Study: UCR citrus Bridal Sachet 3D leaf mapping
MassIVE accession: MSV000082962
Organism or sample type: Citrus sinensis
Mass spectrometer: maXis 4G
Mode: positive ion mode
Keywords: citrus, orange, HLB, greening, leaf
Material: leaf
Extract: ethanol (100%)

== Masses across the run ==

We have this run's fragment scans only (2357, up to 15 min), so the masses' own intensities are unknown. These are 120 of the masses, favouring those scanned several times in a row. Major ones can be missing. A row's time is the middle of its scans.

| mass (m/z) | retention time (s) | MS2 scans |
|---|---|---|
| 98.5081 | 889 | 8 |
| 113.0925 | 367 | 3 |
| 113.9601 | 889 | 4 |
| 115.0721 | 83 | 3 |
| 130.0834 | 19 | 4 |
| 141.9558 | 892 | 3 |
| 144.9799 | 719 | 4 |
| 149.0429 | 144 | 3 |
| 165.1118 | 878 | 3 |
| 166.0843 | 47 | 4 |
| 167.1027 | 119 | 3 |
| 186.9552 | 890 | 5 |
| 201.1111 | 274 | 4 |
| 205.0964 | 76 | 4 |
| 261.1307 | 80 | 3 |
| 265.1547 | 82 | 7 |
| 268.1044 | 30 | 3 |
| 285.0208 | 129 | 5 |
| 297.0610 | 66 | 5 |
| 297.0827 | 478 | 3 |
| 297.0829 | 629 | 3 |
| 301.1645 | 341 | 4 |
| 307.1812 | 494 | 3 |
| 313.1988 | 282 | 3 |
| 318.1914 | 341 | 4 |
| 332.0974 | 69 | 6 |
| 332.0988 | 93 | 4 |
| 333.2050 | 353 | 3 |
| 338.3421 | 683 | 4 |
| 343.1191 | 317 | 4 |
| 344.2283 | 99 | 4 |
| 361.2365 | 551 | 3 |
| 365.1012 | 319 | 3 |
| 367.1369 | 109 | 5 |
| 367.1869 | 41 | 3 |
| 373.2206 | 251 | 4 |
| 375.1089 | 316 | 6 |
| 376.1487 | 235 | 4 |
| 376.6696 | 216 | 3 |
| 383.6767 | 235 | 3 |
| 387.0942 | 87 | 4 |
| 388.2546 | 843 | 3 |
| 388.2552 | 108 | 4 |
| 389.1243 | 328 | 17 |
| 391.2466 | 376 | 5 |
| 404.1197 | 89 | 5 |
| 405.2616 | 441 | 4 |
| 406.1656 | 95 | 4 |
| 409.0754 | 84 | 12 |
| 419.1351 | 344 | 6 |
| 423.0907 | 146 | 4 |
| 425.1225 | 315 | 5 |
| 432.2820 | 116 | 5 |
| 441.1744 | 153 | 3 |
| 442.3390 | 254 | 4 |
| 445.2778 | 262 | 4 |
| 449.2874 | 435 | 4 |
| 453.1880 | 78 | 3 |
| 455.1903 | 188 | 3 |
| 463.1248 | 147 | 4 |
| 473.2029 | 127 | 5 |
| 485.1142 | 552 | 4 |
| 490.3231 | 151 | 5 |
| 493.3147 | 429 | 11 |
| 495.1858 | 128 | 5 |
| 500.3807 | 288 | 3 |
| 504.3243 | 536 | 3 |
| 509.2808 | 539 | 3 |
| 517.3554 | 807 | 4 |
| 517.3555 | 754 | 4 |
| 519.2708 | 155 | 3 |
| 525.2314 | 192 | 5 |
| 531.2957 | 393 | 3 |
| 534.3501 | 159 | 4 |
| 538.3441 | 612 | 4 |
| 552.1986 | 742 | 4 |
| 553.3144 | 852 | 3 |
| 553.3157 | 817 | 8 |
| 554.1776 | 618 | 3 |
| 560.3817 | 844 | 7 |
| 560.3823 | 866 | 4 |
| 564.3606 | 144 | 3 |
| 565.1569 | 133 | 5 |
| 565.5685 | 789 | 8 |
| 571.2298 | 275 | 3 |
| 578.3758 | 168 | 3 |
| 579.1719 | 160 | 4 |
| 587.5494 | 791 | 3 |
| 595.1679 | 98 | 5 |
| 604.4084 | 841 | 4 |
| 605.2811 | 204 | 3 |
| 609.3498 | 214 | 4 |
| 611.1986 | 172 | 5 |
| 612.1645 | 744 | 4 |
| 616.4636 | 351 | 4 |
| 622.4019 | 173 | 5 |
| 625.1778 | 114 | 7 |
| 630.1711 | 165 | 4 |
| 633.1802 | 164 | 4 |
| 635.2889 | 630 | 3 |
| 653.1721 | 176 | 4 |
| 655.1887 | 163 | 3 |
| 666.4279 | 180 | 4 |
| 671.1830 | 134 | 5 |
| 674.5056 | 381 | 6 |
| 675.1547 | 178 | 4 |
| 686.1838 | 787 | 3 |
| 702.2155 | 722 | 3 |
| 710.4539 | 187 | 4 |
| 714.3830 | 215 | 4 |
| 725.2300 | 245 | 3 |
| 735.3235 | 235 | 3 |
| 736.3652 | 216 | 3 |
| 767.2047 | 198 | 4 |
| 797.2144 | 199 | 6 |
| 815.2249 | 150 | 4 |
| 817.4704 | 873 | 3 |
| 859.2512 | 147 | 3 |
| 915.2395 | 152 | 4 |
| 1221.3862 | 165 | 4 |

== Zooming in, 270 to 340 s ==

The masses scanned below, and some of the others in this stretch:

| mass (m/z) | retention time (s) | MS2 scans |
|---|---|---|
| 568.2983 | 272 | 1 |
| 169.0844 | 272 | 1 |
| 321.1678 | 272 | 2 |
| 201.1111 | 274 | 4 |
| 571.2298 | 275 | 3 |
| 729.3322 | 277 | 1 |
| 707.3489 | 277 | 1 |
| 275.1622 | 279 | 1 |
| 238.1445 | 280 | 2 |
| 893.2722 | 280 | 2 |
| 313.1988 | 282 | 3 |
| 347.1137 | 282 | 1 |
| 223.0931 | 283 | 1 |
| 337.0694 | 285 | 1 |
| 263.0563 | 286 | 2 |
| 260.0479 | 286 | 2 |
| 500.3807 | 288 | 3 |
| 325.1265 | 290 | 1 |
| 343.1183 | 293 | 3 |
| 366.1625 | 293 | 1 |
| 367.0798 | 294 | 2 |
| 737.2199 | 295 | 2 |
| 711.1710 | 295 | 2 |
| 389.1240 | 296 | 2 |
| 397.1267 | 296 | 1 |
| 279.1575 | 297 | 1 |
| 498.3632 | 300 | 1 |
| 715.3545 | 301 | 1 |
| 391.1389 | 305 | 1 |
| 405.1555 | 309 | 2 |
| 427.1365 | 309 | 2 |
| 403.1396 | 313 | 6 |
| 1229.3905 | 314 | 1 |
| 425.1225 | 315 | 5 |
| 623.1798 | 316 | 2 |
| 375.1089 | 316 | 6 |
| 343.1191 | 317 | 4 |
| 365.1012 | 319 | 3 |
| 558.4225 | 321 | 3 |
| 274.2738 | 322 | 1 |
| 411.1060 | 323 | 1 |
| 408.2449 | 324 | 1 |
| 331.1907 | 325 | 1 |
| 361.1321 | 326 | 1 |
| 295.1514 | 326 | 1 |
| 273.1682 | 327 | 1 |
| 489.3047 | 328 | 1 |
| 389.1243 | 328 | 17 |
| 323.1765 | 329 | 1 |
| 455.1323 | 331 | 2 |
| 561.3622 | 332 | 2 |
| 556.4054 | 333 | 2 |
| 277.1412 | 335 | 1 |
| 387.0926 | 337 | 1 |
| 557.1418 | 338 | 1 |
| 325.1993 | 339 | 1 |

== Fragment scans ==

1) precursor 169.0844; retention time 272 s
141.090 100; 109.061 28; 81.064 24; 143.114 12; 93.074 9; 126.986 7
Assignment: Mass differences fit CO to 141.090. Composition C9H13O3+; not identified further. This scan alone may not settle the call.

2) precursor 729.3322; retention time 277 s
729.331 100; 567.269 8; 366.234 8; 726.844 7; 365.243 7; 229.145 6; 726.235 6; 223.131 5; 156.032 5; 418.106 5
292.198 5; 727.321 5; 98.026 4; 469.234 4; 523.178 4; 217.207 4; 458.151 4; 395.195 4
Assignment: Ion formula probably C33H54NaO16+. Another ion of the same compound would help confirm this.

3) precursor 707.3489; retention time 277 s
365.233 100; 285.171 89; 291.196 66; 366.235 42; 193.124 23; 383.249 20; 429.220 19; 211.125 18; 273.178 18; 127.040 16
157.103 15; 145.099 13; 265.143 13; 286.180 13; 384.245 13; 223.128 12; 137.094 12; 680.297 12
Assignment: Ion formula probably C33H55O16+. This scan alone may not settle the call.

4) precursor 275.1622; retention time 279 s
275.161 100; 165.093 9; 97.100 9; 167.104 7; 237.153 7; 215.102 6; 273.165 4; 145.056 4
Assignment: Composition C15H24NaO3+; not identified further. Another ion of the same compound would help confirm this.

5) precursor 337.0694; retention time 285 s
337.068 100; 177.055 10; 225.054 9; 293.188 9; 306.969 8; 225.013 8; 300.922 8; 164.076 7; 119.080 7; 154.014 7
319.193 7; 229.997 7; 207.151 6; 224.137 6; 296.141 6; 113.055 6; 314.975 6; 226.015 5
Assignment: Composition C17H14NaO6+; not identified further. Another ion of the same compound would help confirm this.

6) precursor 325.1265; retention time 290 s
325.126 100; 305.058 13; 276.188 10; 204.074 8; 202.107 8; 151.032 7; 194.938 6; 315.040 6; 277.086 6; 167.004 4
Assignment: Composition C14H22NaO7+; not identified further. Another ion of the same compound would help confirm this.

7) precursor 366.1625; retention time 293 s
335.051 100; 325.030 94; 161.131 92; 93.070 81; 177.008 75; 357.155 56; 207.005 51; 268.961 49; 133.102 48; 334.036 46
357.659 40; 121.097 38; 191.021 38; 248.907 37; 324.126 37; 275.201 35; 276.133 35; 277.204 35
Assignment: By mass alone: 133.102 C10H13+, 93.070 C7H9+.

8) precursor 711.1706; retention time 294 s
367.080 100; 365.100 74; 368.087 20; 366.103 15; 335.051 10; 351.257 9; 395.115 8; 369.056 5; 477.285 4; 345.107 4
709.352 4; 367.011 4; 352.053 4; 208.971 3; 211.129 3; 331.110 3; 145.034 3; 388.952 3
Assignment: Ion formula probably C36H32NaO14+.

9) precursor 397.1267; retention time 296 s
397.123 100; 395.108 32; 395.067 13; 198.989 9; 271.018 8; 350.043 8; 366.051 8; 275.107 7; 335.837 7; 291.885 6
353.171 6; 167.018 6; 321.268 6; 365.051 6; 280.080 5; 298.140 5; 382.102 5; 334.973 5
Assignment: Ion formula probably C20H22NaO7+. This scan alone may not settle the call.

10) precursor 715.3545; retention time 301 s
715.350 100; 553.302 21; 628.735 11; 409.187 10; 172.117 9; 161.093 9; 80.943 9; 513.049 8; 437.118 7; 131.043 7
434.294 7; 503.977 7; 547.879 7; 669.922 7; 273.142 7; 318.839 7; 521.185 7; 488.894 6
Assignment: Mass differences fit C6H10O5 to 553.302.

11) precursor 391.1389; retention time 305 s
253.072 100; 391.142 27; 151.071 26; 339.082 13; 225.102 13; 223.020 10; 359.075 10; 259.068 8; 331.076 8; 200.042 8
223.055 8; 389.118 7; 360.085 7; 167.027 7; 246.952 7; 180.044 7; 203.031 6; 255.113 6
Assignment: Assigned product ions: 339.082 C19H15O6+, 253.072 C12H13O6+. Ion formula probably C20H23O8+.

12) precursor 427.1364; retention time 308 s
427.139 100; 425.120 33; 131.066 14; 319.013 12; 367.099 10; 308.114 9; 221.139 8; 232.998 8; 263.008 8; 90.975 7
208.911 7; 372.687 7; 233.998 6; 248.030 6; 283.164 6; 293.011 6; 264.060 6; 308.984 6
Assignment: Ion formula probably C21H24NaO8+. This scan alone may not settle the call.

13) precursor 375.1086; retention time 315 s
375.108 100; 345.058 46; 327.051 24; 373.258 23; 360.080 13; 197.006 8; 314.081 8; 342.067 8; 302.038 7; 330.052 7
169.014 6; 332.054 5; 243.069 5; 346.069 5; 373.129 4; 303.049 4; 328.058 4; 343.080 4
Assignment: Assigned product ions: 345.058 C17H13O8+, 343.080 C18H15O7+, 327.051 C17H11O7+, 303.049 C15H11O7+, 197.006 C8H5O6+. Ion C19H19O8+, likely [M+H]+ of C19H18O8; structure open.
Structure candidates for C19H18O8 [M+H]+, most likely first: COc1ccc(O)cc1-c1cc(=O)c2c(O)c(OC)c(OC)c(OC)c2o1 0.11 | Gardenin D, COc1ccc(-c2cc(=O)c3c(O)c(OC)c(OC)c(OC)c3o2)cc1O 0.09 | 8-Methoxycirsilineol, COc1cc(-c2cc(=O)c3c(O)c(OC)c(OC)c(OC)c3o2)ccc1O 0.06 | not listed 0.74

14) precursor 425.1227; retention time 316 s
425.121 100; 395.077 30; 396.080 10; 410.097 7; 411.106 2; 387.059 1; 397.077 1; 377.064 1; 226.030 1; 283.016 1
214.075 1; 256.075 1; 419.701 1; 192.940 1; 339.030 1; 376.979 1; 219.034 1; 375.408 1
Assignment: Composition C21H22NaO8+; not identified further. This scan alone may not settle the call.

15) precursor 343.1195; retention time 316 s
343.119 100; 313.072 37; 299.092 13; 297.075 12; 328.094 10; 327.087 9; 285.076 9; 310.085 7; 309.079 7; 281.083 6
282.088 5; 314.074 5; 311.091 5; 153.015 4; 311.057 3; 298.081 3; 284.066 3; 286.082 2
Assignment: Assigned product ions: 327.087 C18H15O6+, 313.072 C17H13O6+, 299.092 C17H15O5+, 297.075 C17H13O5+. Scutellarein tetramethyl ether, C19H18O6, [M+H]+, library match (level 2). SMILES O=c1cc(-c2ccc(OC)cc2)oc2cc(OC)c(OC)c(OC)c12 No standard was run, so an isomer is possible.

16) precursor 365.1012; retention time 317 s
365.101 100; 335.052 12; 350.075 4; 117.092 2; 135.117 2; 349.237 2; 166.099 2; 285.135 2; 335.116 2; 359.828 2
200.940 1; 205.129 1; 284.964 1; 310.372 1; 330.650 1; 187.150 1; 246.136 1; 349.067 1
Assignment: Comes out with scan 15, and together they fit one molecule, C19H18O6, as [M+H]+ there and [M+Na]+ here. The ion is then C19H18NaO6+.

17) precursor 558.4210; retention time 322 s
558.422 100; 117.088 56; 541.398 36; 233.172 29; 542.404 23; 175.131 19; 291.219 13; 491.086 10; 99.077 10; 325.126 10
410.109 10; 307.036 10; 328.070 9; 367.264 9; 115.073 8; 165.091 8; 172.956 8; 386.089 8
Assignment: Composition C27H60NO10+; not identified further. Another ion of the same compound would help confirm this.

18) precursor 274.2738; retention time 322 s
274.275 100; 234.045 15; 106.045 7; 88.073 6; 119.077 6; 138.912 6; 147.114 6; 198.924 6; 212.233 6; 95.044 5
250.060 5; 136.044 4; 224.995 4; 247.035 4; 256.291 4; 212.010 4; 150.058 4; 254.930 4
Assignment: Ion formula probably C16H36NO2+.

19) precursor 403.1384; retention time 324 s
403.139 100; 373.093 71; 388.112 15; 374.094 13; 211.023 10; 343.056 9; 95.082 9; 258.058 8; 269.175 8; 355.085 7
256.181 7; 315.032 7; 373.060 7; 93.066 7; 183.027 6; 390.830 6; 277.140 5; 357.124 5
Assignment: Assigned ions: 373.093 C19H17O8+, 211.023 C9H7O6+, 183.027 C8H7O5+. Tentatively Nobiletin, COc1ccc(-c2cc(=O)c3c(OC)c(OC)c(OC)c(OC)c3o2)cc1OC or a related isomer (C21H22O8, [M+H]+). Class: Flavonoids.
Structure candidates for C21H22O8 [M+H]+, most likely first: Nobiletin, COc1ccc(-c2cc(=O)c3c(OC)c(OC)c(OC)c(OC)c3o2)cc1OC 0.10 | COc1ccc(OC)c(-c2cc(=O)c3c(OC)c(OC)c(OC)c(OC)c3o2)c1 0.09 | not listed 0.81

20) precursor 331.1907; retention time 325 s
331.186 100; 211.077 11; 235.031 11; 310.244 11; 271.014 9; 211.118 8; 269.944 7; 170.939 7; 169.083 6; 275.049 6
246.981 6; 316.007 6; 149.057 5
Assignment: Ion formula probably C18H28NaO4+. Another ion of the same compound would help confirm this.

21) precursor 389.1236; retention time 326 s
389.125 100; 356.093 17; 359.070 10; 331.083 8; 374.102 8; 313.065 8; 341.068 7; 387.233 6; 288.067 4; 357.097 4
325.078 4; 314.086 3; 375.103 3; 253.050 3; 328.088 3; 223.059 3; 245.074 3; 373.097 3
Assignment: Peaks explained: 331.083 C17H15O7+, 253.050 C15H9O4+, 223.059 C11H11O5+. Ion C20H21O8+, likely [M+H]+ of C20H20O8; structure open.

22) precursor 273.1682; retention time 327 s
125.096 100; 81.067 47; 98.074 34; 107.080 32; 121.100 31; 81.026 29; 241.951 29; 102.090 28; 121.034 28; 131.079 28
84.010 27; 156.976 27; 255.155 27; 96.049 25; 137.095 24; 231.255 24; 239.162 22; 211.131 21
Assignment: By mass alone: 107.080 C3H11N2O2+.

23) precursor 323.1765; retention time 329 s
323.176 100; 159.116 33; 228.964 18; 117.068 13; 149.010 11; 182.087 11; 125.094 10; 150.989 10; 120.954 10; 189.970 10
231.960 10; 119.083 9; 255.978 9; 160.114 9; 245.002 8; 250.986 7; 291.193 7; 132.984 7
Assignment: Ion formula probably C20H23N2O2+. This scan alone may not settle the call.

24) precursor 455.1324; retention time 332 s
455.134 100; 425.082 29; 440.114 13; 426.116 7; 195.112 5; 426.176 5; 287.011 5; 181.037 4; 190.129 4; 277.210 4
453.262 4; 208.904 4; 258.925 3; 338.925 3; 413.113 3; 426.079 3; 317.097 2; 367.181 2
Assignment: Ion formula probably C22H24NaO9+. This scan alone may not settle the call.

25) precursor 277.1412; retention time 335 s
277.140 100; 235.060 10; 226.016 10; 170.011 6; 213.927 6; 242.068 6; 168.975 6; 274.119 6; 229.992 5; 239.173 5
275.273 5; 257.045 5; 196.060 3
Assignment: Ion formula probably C14H22NaO4+. Another ion of the same compound would help confirm this.

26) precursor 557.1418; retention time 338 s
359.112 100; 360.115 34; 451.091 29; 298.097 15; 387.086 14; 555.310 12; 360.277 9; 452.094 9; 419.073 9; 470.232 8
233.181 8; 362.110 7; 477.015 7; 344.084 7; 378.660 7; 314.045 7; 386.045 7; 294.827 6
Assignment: Ion formula probably C26H30KO11+. This scan alone may not settle the call.

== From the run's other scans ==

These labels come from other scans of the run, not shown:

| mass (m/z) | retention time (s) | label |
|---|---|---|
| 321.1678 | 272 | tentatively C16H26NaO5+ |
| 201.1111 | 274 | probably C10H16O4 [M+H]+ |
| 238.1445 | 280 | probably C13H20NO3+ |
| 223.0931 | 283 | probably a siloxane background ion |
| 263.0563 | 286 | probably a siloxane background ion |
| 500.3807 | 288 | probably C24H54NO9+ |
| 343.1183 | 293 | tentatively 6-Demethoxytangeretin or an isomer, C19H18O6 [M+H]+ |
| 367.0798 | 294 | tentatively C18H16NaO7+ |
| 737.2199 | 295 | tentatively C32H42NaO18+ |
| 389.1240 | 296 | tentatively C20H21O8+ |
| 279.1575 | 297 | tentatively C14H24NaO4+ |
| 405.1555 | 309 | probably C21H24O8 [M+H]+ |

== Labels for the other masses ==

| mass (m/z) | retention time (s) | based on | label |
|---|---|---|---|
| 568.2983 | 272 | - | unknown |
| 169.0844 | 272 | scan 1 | probably C9H13O3+ |
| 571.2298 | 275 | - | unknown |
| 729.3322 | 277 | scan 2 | tentatively C33H54NaO16+ |
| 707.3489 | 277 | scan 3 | tentatively C33H55O16+ |
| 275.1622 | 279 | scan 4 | probably C15H24NaO3+ |
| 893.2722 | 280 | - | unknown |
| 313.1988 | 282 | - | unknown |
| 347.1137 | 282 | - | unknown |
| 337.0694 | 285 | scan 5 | probably C17H14NaO6+ |
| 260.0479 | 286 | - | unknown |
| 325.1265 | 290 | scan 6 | probably C14H22NaO7+ |
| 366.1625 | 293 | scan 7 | unknown |
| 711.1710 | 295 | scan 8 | tentatively C36H32NaO14+ |
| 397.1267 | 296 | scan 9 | tentatively C20H22NaO7+ |
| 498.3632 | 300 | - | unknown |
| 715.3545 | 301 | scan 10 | unknown |
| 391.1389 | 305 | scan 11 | tentatively C20H23O8+ |
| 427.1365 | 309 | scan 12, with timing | probably [M+Na]+ of the molecule that gives 405.1555 (C21H24O8) |
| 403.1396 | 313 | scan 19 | tentatively Nobiletin or an isomer, C21H22O8 [M+H]+ |
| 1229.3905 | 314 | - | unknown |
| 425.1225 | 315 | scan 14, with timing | probably [M+Na]+ of the molecule that gives 403.1396 (tentatively Nobiletin or an isomer) |
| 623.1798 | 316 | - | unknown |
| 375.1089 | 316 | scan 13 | probably C19H18O8 [M+H]+ |
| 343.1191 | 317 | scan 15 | putatively Scutellarein tetramethyl ether, C19H18O6 [M+H]+ |
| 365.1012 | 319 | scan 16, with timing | probably [M+Na]+ of the molecule that gives 343.1191 (putatively Scutellarein tetramethyl ether) |
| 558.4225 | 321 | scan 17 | probably C27H60NO10+ |
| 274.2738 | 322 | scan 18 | tentatively C16H36NO2+ |
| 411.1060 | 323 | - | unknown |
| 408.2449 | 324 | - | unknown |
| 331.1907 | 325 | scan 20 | tentatively C18H28NaO4+ |
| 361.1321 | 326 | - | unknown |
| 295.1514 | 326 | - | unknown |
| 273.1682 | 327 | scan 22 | unknown |
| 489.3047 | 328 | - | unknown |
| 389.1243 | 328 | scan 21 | probably C20H20O8 [M+H]+ |
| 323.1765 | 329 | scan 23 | tentatively C20H23N2O2+ |
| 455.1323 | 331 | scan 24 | tentatively C22H24NaO9+ |
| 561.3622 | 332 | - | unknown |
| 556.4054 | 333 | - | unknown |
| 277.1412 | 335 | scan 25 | tentatively C14H22NaO4+ |
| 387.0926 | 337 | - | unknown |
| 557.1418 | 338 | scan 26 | tentatively C26H30KO11+ |
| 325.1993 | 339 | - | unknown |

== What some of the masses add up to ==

- At 309 s, 2 masses probably come from one molecule, C21H24O8: 405.1555 [M+H]+ and 427.1365 [M+Na]+.
- At 313 s, 2 masses probably come from one molecule, tentatively Nobiletin or an isomer (C21H22O8): 403.1396 [M+H]+ and 425.1225 [M+Na]+.
- At 317 s, 2 masses probably come from one molecule, putatively Scutellarein tetramethyl ether (C19H18O6): 343.1191 [M+H]+ and 365.1012 [M+Na]+.